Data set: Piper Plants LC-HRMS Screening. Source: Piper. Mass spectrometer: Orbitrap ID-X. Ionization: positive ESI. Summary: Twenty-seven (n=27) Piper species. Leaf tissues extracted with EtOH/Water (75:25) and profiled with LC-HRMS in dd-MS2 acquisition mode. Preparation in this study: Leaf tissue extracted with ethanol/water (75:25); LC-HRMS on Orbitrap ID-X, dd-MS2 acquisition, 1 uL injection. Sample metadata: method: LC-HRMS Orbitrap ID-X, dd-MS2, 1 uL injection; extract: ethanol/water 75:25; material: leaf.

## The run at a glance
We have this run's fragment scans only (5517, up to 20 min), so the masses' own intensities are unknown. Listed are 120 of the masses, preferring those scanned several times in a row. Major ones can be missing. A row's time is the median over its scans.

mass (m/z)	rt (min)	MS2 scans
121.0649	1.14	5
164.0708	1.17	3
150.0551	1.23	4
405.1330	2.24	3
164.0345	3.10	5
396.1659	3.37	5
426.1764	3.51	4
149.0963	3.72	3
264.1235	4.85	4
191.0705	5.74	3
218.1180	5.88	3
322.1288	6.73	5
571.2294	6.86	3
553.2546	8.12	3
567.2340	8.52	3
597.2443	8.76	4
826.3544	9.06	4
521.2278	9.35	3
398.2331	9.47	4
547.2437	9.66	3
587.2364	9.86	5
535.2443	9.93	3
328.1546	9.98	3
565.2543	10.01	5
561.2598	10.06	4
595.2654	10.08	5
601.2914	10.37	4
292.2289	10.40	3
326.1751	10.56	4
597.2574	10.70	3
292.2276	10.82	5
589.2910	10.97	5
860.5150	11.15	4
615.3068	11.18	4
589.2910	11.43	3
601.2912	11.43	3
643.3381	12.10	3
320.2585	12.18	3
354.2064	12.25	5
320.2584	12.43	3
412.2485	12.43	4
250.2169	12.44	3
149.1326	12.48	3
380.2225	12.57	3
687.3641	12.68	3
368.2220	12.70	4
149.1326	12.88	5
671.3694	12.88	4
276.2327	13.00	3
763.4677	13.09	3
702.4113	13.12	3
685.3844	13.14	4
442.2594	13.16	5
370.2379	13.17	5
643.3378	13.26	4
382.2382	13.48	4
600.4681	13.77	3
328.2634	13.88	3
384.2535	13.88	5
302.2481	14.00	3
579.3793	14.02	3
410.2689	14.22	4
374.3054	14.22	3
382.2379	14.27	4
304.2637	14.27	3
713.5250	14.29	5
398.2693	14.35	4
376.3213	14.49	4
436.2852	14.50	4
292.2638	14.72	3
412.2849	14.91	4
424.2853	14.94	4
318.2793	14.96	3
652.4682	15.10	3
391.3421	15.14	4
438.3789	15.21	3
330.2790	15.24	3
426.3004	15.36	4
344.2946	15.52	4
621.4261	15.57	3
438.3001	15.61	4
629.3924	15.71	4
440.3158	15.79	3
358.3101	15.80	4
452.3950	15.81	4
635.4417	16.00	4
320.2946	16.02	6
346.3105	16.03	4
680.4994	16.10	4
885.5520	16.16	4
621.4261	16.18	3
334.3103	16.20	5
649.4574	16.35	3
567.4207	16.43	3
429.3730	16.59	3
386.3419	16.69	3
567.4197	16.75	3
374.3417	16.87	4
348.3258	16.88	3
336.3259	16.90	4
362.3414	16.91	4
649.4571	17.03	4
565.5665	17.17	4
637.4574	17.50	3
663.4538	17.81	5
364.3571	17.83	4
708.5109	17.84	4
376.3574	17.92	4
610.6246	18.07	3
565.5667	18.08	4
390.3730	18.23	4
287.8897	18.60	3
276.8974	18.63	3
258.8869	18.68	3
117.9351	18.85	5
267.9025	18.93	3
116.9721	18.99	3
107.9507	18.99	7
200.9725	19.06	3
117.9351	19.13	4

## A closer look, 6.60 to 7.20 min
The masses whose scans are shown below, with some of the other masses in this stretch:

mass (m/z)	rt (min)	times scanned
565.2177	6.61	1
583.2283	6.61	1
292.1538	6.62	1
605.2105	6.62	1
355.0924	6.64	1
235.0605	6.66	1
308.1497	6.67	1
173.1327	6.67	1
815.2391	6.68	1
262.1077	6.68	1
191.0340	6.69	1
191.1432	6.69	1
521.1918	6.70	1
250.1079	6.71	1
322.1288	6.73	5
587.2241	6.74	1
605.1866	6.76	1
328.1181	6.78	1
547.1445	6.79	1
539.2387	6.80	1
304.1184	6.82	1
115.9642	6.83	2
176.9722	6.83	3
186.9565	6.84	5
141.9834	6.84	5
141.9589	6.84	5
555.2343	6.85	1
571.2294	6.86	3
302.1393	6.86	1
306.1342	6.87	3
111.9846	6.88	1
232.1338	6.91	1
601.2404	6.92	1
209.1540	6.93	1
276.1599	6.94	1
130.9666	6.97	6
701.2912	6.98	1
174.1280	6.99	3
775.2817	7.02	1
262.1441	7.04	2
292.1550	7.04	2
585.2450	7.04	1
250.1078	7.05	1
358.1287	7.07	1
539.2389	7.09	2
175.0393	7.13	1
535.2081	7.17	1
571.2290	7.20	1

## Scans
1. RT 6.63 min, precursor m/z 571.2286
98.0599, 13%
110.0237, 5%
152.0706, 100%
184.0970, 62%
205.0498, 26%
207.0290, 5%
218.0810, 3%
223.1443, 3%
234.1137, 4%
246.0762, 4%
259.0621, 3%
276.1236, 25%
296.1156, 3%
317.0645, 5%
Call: C29H35N2O10+; most likely C29H34N2O10 as [M+H]+. No structure assigned. (p = 0.75). Likely class: Benzodioxoles. A better scan would help confirm this.
Peaks: 98.0599 C5H8NO+; 110.0237 C5H4NO2+; 152.0706 C8H10NO2+; 184.0970 C9H14NO3+; 205.0498 C11H9O4+; 207.0290 C10H7O5+; 246.0762 C13H12NO4+; 276.1236 C15H18NO4+; 317.0645 C16H13O7+

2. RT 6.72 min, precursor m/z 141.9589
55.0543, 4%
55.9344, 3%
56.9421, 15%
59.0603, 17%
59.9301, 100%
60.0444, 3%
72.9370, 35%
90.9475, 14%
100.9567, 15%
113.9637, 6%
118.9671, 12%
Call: Likely inorganic or metal-containing ion. (p = 0.80)

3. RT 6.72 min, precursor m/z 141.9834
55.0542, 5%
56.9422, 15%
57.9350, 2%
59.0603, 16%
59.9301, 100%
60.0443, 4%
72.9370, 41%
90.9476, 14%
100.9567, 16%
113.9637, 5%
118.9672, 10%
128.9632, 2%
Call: Likely inorganic or metal-containing ion. (p = 0.80)

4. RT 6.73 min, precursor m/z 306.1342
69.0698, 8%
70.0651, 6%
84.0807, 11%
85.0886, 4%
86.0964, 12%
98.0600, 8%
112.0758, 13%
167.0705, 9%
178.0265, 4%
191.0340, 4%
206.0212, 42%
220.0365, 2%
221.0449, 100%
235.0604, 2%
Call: Ion formula C16H20NO5+; adduct and structure open. (p = 0.98).
Peaks: 69.0698 C5H9+; 70.0651 C4H8N+; 84.0807 C5H10N+; 86.0964 C5H12N+; 98.0600 C5H8NO+; 112.0758 C6H10NO+; 167.0705 C9H11O3+; 191.0340 C10H7O4+; 206.0212 C10H6O5+•; 221.0449 C11H9O5+

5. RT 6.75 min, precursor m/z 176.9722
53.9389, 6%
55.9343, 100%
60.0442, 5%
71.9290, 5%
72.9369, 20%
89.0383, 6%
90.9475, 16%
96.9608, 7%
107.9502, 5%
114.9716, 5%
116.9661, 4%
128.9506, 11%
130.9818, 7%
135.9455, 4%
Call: Likely inorganic or metal-containing ion. (p = 0.80)

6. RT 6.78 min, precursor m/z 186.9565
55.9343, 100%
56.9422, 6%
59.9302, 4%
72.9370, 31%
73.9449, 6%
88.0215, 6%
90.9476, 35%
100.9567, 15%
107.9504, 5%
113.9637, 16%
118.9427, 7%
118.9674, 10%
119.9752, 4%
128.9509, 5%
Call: Likely inorganic or metal-containing ion. (p = 0.80)

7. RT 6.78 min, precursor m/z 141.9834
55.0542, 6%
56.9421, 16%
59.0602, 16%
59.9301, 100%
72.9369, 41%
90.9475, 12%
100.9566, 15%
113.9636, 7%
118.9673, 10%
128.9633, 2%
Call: Likely inorganic or metal-containing ion. (p = 0.80)

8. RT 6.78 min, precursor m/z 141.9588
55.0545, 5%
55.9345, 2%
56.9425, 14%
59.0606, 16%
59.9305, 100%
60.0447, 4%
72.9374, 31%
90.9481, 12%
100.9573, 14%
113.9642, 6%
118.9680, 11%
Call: Likely inorganic or metal-containing ion. (p = 0.80)

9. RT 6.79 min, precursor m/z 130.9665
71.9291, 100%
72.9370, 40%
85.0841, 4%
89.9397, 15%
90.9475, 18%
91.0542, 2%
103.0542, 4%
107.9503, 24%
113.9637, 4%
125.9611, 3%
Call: Likely inorganic or metal-containing ion. (p = 0.80)

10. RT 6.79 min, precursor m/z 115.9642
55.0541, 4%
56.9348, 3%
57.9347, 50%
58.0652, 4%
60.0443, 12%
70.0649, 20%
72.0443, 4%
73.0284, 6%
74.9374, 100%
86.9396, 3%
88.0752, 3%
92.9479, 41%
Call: Likely nickel adduct ion: NiC2H4NO+. (p = 0.86)

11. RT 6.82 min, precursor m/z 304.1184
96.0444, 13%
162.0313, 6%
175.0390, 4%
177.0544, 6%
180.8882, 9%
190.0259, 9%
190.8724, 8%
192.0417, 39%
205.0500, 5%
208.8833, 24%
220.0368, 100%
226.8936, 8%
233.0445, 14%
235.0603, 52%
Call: Ion formula C16H18NO5+; adduct and structure open. (p = 0.96).
Peaks: 96.0444 C5H6NO+; 175.0390 C10H7O3+; 177.0544 C10H9O3+; 192.0417 C10H8O4+•; 205.0500 C11H9O4+; 220.0368 C11H8O5+•; 233.0445 C12H9O5+; 235.0603 C12H11O5+

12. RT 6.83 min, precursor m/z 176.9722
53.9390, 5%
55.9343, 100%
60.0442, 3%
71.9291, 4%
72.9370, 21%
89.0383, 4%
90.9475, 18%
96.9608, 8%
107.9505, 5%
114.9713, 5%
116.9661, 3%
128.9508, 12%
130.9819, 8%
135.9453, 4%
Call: Likely inorganic or metal-containing ion. (p = 0.80)

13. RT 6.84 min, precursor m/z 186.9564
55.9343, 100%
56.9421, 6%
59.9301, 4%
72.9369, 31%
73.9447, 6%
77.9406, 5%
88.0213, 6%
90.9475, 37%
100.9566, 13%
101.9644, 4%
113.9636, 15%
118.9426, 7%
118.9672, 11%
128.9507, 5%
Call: Likely inorganic or metal-containing ion. (p = 0.80)

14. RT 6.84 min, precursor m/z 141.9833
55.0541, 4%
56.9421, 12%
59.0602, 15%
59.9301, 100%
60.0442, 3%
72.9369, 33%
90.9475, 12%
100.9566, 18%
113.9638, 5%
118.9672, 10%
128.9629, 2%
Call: Likely inorganic or metal-containing ion. (p = 0.80)

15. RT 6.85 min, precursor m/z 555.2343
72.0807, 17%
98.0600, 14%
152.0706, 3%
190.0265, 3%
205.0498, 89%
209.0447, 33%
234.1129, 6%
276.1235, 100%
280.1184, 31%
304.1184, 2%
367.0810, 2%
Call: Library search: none. Ranked ion formulas (unconfirmed): C29H35N2O9+, score 0.41. Low-mass fragments fit 98.0600 C5H8NO+, 72.0807 C4H10N+.

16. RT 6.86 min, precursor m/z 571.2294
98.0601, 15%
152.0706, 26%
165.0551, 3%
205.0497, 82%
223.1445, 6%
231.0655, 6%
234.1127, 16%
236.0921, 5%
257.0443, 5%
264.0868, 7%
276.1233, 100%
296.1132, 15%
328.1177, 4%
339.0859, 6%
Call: C29H35N2O10+; most likely C29H34N2O10 as [M+H]+. No structure assigned. (p = 0.86). Likely class: Benzodioxoles.
Peaks: 98.0601 C5H8NO+; 152.0706 C8H10NO2+; 205.0497 C11H9O4+; 223.1445 C12H19N2O2+; 231.0655 C13H11O4+; 234.1127 C13H16NO3+; 236.0921 C12H14NO4+; 257.0443 C14H9O5+; 264.0868 C13H14NO5+; 276.1233 C15H18NO4+; 296.1132 C14H18NO6+; 339.0859 C19H15O6+

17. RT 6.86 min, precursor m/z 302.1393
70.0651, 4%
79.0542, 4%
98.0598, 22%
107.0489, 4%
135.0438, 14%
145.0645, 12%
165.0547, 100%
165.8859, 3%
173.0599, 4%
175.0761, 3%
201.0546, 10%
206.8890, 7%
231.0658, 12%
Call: Tentatively COc1cc2c(cc1C=CC=CC(=O)N1CCCC1)OCO2 or a related isomer (C17H19NO4, [M+H]+). (p = 0.51). Likely class: Benzodioxoles.
Peaks: 98.0598 C5H8NO+; 107.0489 C7H7O+; 135.0438 C8H7O2+; 145.0645 C10H9O+; 165.0547 C9H9O3+; 201.0546 C12H9O3+; 231.0658 C13H11O4+
Structure candidates for C17H19NO4 [M+H]+, most likely first: COc1cc2c(cc1C=CC=CC(=O)N1CCCC1)OCO2: 0.27; not listed: 0.73

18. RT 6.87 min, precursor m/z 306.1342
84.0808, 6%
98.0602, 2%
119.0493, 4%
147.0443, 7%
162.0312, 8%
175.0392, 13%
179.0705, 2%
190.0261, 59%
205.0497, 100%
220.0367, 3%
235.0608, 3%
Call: Ion formula C16H20NO5+; adduct and structure open. (p = 0.99).
Peaks: 84.0808 C5H10N+; 147.0443 C9H7O2+; 175.0392 C10H7O3+; 190.0261 C10H6O4+•; 205.0497 C11H9O4+

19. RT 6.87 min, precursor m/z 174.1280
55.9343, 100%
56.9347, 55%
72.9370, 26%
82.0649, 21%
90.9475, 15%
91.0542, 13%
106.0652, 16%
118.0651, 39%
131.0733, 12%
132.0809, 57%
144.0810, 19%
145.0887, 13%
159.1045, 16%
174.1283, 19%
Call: C12H16N+; most likely C12H15N as [M+H]+. No structure assigned. (p = 0.79).
Peaks: 82.0649 C5H8N+; 91.0542 C7H7+; 106.0652 C7H8N+; 118.0651 C8H8N+; 131.0733 C9H9N+•; 132.0809 C9H10N+; 144.0810 C10H10N+; 145.0887 C10H11N+•; 159.1045 C11H13N+•; 174.1283 precursor
Structure candidates for C12H15N [M+H]+, most likely first: 2,2,4-Trimethyl-1,2-dihydroquinoline, CC1=CC(C)(C)Nc2ccccc21: 0.45; 2,2,3-trimethyl-1H-quinoline, CC1=Cc2ccccc2NC1(C)C: 0.06; not listed: 0.49

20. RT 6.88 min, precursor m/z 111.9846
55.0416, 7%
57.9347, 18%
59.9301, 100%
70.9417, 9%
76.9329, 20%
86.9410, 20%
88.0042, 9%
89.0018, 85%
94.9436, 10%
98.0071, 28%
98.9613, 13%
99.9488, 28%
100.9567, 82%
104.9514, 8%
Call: Likely inorganic or metal-containing ion. (p = 0.80)

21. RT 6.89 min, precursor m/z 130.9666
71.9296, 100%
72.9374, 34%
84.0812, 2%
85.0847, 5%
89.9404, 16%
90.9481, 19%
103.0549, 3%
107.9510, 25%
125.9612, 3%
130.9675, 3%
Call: Likely inorganic or metal-containing ion. (p = 0.80)

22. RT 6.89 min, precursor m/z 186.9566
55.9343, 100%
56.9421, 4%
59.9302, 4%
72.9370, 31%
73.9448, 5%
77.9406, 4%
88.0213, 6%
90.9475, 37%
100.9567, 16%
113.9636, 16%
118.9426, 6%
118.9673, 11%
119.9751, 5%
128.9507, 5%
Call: Likely inorganic or metal-containing ion. (p = 0.80)

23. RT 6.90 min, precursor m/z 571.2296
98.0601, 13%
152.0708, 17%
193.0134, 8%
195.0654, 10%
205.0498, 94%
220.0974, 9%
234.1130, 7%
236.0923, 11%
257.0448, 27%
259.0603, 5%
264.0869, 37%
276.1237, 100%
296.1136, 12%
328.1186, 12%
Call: C29H35N2O10+; most likely C29H34N2O10 as [M+H]+. No structure assigned. (p = 0.84).
Peaks: 98.0601 C5H8NO+; 152.0708 C8H10NO2+; 193.0134 C9H5O5+; 195.0654 C10H11O4+; 205.0498 C11H9O4+; 220.0974 C12H14NO3+; 234.1130 C13H16NO3+; 236.0923 C12H14NO4+; 257.0448 C14H9O5+; 259.0603 C14H11O5+; 264.0869 C13H14NO5+; 276.1237 C15H18NO4+; 296.1136 C14H18NO6+; 328.1186 C18H18NO5+

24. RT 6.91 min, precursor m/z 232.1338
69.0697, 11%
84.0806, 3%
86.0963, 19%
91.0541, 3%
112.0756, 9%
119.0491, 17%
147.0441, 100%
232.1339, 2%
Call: Tentatively 3-(4-hydroxyphenyl)-1-piperidin-1-ylprop-2-en-1-one, O=C(C=Cc1ccc(O)cc1)N1CCCCC1 (C14H17NO2, [M+H]+). (p = 0.57).
Peaks: 69.0697 C5H9+; 86.0963 C5H12N+; 112.0756 C6H10NO+; 119.0491 C8H7O+; 147.0441 C9H7O2+; 232.1339 precursor
Structure candidates for C14H17NO2 [M+H]+, most likely first: 3-(4-hydroxyphenyl)-1-piperidin-1-ylprop-2-en-1-one, O=C(C=Cc1ccc(O)cc1)N1CCCCC1: 0.57; not listed: 0.43

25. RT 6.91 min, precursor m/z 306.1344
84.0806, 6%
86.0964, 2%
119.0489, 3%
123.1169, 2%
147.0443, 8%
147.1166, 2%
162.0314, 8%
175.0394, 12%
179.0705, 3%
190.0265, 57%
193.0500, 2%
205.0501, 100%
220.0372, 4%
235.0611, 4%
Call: Ion formula C16H20NO5+; adduct and structure open. (p = 0.99).
Peaks: 84.0806 C5H10N+; 147.0443 C9H7O2+; 175.0394 C10H7O3+; 190.0265 C10H6O4+•; 205.0501 C11H9O4+

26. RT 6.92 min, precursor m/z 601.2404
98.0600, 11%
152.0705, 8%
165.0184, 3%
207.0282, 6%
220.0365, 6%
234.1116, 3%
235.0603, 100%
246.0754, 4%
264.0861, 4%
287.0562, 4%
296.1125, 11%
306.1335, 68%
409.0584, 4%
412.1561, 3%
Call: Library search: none. No formula scored well. Low-mass fragments fit 152.0705 C8H10NO2+, 98.0600 C5H8NO+.

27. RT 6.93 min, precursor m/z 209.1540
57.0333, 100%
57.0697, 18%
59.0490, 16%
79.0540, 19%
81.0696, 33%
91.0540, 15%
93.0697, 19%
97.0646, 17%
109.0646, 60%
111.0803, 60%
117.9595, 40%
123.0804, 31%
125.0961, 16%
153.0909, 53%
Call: C13H21O2+; most likely C13H20O2 as [M+H]+. No structure assigned. (p = 0.86).
Peaks: 57.0333 C3H5O+; 57.0697 C4H9+; 59.0490 C3H7O+; 79.0540 C6H7+; 81.0696 C6H9+; 91.0540 C7H7+; 93.0697 C7H9+; 97.0646 C6H9O+; 109.0646 C7H9O+; 111.0803 C7H11O+; 123.0804 C8H11O+; 125.0961 C8H13O+; 153.0909 C9H13O2+

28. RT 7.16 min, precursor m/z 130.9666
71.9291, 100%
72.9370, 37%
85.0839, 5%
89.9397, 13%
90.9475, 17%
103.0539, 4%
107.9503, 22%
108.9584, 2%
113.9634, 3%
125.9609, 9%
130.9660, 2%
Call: Likely inorganic or metal-containing ion. (p = 0.80)

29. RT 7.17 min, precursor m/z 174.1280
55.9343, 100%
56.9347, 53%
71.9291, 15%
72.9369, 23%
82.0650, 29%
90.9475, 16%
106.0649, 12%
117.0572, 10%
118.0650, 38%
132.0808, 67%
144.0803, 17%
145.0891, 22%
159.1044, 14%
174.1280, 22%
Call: C12H16N+; most likely C12H15N as [M+H]+. No structure assigned. (p = 0.79).
Peaks: 82.0650 C5H8N+; 106.0649 C7H8N+; 117.0572 C8H7N+•; 118.0650 C8H8N+; 132.0808 C9H10N+; 144.0803 C10H10N+; 145.0891 C10H11N+•; 159.1044 C11H13N+•; 174.1280 precursor
Structure candidates for C12H15N [M+H]+, most likely first: 2,2,4-Trimethyl-1,2-dihydroquinoline, CC1=CC(C)(C)Nc2ccccc21: 0.45; 2,2,3-trimethyl-1H-quinoline, CC1=Cc2ccccc2NC1(C)C: 0.06; not listed: 0.49

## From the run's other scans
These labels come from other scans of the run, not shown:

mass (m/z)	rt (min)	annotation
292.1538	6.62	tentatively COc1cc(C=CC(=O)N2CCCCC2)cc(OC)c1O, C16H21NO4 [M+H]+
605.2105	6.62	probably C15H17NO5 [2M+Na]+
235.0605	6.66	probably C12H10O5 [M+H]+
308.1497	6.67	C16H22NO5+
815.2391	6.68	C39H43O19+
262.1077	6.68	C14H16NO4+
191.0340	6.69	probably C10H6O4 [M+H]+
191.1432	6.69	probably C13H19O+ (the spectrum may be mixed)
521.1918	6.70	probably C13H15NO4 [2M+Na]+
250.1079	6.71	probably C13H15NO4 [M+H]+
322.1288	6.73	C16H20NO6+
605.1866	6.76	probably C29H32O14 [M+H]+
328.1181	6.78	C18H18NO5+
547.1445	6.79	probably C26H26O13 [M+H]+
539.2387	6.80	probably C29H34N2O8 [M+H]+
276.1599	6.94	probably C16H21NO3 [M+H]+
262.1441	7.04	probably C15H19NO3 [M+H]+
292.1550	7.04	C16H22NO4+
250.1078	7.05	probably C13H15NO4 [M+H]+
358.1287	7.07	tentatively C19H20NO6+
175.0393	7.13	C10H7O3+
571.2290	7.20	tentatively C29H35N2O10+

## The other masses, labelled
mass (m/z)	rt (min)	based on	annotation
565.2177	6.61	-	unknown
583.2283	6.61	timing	probably [2M+H]+ of the molecule that gives 605.2105 (C15H17NO5)
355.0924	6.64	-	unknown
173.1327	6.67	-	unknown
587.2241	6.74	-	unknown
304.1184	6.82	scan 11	C16H18NO5+
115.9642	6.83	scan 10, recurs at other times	probably a nickel adduct ion (perhaps background, or a peak's tail)
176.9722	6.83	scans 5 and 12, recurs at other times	probably an inorganic or metal-containing ion (perhaps background, or a peak's tail)
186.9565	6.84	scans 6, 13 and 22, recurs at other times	probably an inorganic or metal-containing ion (perhaps background, or a peak's tail)
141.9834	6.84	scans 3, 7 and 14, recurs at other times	probably an inorganic or metal-containing ion (perhaps background, or a peak's tail)
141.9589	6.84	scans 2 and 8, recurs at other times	probably an inorganic or metal-containing ion (perhaps background, or a peak's tail)
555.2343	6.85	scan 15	unknown
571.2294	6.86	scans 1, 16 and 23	probably C29H34N2O10 [M+H]+
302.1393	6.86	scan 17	tentatively COc1cc2c(cc1C=CC=CC(=O)N1CCCC1)OCO2 or an isomer, C17H19NO4 [M+H]+
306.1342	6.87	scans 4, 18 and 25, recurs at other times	C16H20NO5+ (perhaps background, or a peak's tail)
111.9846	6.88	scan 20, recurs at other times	probably an inorganic or metal-containing ion (perhaps background, or a peak's tail)
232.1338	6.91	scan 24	tentatively 3-(4-hydroxyphenyl)-1-piperidin-1-ylprop-2-en-1-one, C14H17NO2 [M+H]+
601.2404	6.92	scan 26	unknown
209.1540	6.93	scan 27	probably C13H20O2 [M+H]+
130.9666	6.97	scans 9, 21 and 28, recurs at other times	probably an inorganic or metal-containing ion (perhaps background, or a peak's tail)
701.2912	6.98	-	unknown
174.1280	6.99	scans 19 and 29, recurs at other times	probably C12H15N [M+H]+ (perhaps background, or a peak's tail)
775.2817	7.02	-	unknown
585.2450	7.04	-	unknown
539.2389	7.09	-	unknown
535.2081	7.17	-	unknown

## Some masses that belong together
- At 6.62 min, 2 masses probably come from one molecule, C15H17NO5: 605.2105 [2M+Na]+ and 583.2283 [2M+H]+.